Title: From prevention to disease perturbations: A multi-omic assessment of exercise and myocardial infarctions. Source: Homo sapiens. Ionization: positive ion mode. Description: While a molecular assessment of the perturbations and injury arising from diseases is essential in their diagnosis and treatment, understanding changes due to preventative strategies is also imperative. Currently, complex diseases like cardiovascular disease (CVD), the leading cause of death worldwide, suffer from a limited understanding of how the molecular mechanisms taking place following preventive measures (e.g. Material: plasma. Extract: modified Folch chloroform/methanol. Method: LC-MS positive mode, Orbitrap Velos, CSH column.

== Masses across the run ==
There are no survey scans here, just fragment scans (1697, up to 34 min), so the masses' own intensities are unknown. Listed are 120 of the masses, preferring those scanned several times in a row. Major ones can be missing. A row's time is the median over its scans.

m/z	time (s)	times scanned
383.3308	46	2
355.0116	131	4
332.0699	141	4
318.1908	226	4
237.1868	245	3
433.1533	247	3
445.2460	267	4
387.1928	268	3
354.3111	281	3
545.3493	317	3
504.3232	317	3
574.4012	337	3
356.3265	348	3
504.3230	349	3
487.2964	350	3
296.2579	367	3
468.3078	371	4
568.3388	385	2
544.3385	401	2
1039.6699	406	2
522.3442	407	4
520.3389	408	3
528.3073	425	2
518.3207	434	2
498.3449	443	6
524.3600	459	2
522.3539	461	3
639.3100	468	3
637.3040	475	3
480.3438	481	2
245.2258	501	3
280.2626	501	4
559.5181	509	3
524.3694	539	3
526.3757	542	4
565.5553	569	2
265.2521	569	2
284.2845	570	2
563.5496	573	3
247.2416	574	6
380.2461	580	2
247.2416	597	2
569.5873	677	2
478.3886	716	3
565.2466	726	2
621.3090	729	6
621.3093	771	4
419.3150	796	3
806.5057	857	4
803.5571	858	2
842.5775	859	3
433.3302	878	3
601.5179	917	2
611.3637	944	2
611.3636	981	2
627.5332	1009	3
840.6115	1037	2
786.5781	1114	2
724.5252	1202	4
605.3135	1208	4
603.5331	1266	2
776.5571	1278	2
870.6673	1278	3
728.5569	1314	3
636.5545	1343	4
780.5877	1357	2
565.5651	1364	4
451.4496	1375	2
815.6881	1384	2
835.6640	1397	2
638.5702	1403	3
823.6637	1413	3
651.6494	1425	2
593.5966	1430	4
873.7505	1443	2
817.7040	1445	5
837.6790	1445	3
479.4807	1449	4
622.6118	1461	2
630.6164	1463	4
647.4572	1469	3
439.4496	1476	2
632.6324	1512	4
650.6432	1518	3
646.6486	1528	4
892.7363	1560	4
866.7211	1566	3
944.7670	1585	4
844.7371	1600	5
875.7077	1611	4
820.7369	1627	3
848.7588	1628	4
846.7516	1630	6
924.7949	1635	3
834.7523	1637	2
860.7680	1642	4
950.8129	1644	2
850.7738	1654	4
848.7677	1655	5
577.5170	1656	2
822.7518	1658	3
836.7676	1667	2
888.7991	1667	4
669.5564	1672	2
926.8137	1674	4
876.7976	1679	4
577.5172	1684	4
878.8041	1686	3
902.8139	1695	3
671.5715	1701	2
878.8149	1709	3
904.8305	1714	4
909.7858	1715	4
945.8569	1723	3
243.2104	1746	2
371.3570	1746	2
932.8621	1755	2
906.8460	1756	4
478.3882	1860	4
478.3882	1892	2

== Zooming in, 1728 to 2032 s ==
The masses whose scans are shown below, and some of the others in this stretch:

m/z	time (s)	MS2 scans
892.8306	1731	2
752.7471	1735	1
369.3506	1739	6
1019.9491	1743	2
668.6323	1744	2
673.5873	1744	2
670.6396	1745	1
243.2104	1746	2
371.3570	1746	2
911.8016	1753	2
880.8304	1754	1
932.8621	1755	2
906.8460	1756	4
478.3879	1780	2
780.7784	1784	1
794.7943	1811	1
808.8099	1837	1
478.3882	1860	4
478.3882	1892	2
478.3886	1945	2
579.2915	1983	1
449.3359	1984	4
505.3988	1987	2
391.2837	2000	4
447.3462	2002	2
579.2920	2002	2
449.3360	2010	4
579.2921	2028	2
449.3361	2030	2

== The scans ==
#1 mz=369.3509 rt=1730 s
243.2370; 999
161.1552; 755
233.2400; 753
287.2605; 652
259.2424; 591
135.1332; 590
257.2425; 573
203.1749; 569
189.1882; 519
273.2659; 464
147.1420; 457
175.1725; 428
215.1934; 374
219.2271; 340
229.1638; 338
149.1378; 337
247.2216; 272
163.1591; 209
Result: Ion formula probably C27H45+. A better scan would help confirm this. Much of the strong signal is not assigned to this ion.

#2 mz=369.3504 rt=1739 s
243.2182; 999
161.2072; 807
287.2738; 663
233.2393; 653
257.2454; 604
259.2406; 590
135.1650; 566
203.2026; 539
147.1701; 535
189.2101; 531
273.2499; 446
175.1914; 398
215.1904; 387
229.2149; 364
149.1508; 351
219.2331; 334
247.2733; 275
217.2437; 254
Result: Ion formula probably C27H45+. A better scan would help confirm this. Much of the strong signal is not assigned to this ion.

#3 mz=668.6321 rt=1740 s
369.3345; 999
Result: Ion formula C45H82NO2+; adduct and structure open. A better scan would help confirm this. Much of the strong signal is not assigned to this ion.

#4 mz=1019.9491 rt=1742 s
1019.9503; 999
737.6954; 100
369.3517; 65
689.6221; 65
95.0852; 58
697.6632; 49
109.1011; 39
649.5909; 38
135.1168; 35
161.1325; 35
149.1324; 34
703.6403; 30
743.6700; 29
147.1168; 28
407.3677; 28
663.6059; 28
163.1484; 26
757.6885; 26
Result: C72H123O2+; most likely C72H122O2 as [M+H]+. No structure assigned. A better scan would help confirm this.
Assigned peaks:
- 1019.9503 C72H123O2+ (precursor)
- 757.6885 C53H89O2+
- 743.6700 C52H87O2+
- 737.6954 C54H89+
- 703.6403 C49H83O2+
- 697.6632 C51H85+
- 689.6221 C48H81O2+
- 663.6059 C46H79O2+
- 649.5909 C45H77O2+
- 407.3677 C30H47+
- 369.3517 C27H45+
- 163.1484 C12H19+
- 161.1325 C12H17+
- 149.1324 C11H17+
- 147.1168 C11H15+
- 135.1168 C10H15+
- 109.1011 C8H13+
- 95.0852 C7H11+
Possible structures for C72H122O2 [M+H]+ (probability):
- CC(C)CCCC(C)C1CCC2C3CC=C4CC(CCCCCCCCC=CCCCCCCCC(=O)OC5CCC6(C)C(=CCC7C6CCC6(C)C(C(C)CCCC(C)C)CCC76)C5)CCC4(C)C3CCC12C (0.25)
- other (0.75)

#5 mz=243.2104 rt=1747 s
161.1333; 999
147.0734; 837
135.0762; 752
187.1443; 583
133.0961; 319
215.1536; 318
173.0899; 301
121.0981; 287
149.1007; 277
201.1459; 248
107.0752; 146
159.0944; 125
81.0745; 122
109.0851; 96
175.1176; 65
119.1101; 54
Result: Ion formula C18H27+; adduct and structure open. A better scan would help confirm this. Much of the strong signal is not assigned to this ion.

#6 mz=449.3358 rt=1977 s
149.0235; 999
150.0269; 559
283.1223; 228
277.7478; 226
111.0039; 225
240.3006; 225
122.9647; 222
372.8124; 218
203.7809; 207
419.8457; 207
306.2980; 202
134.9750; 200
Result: Ion formula probably C26H45N2O4+.

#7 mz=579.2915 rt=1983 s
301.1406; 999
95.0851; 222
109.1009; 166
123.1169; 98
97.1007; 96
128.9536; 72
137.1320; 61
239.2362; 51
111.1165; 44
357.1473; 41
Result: Ion formula probably C32H44NaO8+.
Assigned peaks:
- 357.1473 C22H22NaO3+
- 301.1406 C16H22NaO4+
- 239.2362 C16H31O+
- 137.1320 C10H17+
- 123.1169 C9H15+
- 111.1165 C8H15+
- 109.1009 C8H13+
- 97.1007 C7H13+
- 95.0851 C7H11+

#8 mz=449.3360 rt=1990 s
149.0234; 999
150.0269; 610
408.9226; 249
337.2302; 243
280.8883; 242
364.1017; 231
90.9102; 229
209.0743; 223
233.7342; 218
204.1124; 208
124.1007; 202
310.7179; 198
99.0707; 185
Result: Ion formula probably C26H45N2O4+.

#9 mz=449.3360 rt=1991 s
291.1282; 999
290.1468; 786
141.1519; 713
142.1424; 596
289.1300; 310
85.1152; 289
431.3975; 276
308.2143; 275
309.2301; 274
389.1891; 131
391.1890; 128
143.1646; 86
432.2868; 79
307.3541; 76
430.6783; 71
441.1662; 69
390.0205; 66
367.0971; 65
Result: Ion formula probably C26H45N2O4+. A better scan would help confirm this. Much of the strong signal is not assigned to this ion.

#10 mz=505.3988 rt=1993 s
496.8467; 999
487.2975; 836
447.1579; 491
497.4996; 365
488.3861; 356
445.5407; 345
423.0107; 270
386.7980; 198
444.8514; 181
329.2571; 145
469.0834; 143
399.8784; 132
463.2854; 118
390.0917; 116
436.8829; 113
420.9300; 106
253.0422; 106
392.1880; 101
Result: Ion formula probably C30H53N2O4+. A better scan would help confirm this. Much of the strong signal is not assigned to this ion.

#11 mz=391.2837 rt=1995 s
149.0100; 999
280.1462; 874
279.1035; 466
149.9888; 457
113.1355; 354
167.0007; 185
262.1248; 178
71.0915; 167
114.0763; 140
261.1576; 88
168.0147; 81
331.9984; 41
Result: Ion formula probably C24H39O4+. A better scan would help confirm this. Much of the strong signal is not assigned to this ion.

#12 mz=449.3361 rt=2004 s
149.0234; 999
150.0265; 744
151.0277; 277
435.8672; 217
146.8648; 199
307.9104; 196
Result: Ion formula probably C26H45N2O4+. A better scan would help confirm this.

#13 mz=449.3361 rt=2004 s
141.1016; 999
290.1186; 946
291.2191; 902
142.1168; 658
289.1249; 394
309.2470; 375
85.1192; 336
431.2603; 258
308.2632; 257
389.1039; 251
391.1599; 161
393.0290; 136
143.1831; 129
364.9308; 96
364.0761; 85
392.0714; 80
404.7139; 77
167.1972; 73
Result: Ion formula probably C26H45N2O4+. A better scan would help confirm this.

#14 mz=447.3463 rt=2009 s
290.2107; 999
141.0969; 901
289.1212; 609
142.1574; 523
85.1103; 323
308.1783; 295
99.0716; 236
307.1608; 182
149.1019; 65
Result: Ion formula probably C28H47O4+. A better scan would help confirm this. Much of the strong signal is not assigned to this ion.

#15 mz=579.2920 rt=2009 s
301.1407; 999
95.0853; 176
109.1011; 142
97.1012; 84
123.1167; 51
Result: Ion formula probably C32H44NaO8+.
Assigned peaks:
- 301.1407 C16H22NaO4+
- 123.1167 C9H15+
- 109.1011 C8H13+
- 97.1012 C7H13+
- 95.0853 C7H11+

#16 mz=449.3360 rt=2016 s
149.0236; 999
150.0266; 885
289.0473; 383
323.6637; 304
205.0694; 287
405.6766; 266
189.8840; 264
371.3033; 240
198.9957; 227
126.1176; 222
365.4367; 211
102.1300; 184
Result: Ion formula probably C26H45N2O4+.

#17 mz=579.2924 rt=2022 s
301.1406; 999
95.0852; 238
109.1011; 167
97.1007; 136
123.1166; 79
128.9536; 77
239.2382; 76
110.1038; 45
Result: Ion formula probably C32H44NaO8+.
Assigned peaks:
- 301.1406 C16H22NaO4+
- 123.1166 C9H15+
- 109.1011 C8H13+
- 97.1007 C7H13+
- 95.0852 C7H11+

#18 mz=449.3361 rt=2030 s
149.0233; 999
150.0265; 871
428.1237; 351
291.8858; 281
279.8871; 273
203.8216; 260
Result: Ion formula probably C26H45N2O4+.

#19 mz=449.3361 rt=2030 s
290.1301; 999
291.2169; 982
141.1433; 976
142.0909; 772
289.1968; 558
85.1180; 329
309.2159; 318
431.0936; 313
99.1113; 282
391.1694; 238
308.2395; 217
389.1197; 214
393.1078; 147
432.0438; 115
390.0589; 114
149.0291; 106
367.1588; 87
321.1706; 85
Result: Ion formula probably C26H45N2O4+. A better scan would help confirm this. Much of the strong signal is not assigned to this ion.

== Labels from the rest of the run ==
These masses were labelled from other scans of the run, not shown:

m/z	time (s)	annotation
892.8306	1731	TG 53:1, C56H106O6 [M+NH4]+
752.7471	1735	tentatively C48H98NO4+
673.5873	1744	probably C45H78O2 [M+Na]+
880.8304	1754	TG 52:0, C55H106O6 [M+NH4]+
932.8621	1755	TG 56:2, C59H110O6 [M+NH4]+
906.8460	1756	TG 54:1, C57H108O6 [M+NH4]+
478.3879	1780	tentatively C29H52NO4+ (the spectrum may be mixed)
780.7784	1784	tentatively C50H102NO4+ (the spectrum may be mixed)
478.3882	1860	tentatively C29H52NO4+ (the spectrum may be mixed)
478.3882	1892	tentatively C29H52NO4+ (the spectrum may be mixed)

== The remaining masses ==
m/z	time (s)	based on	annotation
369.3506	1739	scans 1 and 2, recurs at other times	tentatively C27H45+ (the spectrum may be mixed) (perhaps background, or a peak's tail)
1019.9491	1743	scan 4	probably C72H122O2 [M+H]+
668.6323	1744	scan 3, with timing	probably [M+NH4]+ of the molecule that gives 673.5873 (C45H78O2)
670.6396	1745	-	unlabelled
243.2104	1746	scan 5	probably C18H27+ (the spectrum may be mixed)
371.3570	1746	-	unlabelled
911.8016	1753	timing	probably [M+Na]+ of the molecule that gives 906.8460 (TG 54:1)
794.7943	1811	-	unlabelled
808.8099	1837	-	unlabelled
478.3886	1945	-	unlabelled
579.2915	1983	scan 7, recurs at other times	tentatively C32H44NaO8+ (perhaps background, or a peak's tail)
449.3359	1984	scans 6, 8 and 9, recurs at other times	tentatively C26H45N2O4+ (perhaps background, or a peak's tail)
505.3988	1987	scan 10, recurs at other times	tentatively C30H53N2O4+ (the spectrum may be mixed) (perhaps background, or a peak's tail)
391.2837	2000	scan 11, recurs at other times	tentatively C24H39O4+ (the spectrum may be mixed) (perhaps background, or a peak's tail)
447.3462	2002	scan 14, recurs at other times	tentatively C28H47O4+ (the spectrum may be mixed) (perhaps background, or a peak's tail)
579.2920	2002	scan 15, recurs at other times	tentatively C32H44NaO8+ (perhaps background, or a peak's tail)
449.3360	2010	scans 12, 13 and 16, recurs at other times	tentatively C26H45N2O4+ (perhaps background, or a peak's tail)
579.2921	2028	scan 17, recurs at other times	tentatively C32H44NaO8+ (perhaps background, or a peak's tail)
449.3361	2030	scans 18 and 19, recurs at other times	tentatively C26H45N2O4+ (perhaps background, or a peak's tail)

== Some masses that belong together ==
- At 1744 s, 2 masses probably come from one molecule, C45H78O2: 673.5873 [M+Na]+ and 668.6323 [M+NH4]+.
- At 1756 s, 2 masses probably come from one molecule, TG 54:1 (C57H108O6): 906.8460 [M+NH4]+ and 911.8016 [M+Na]+.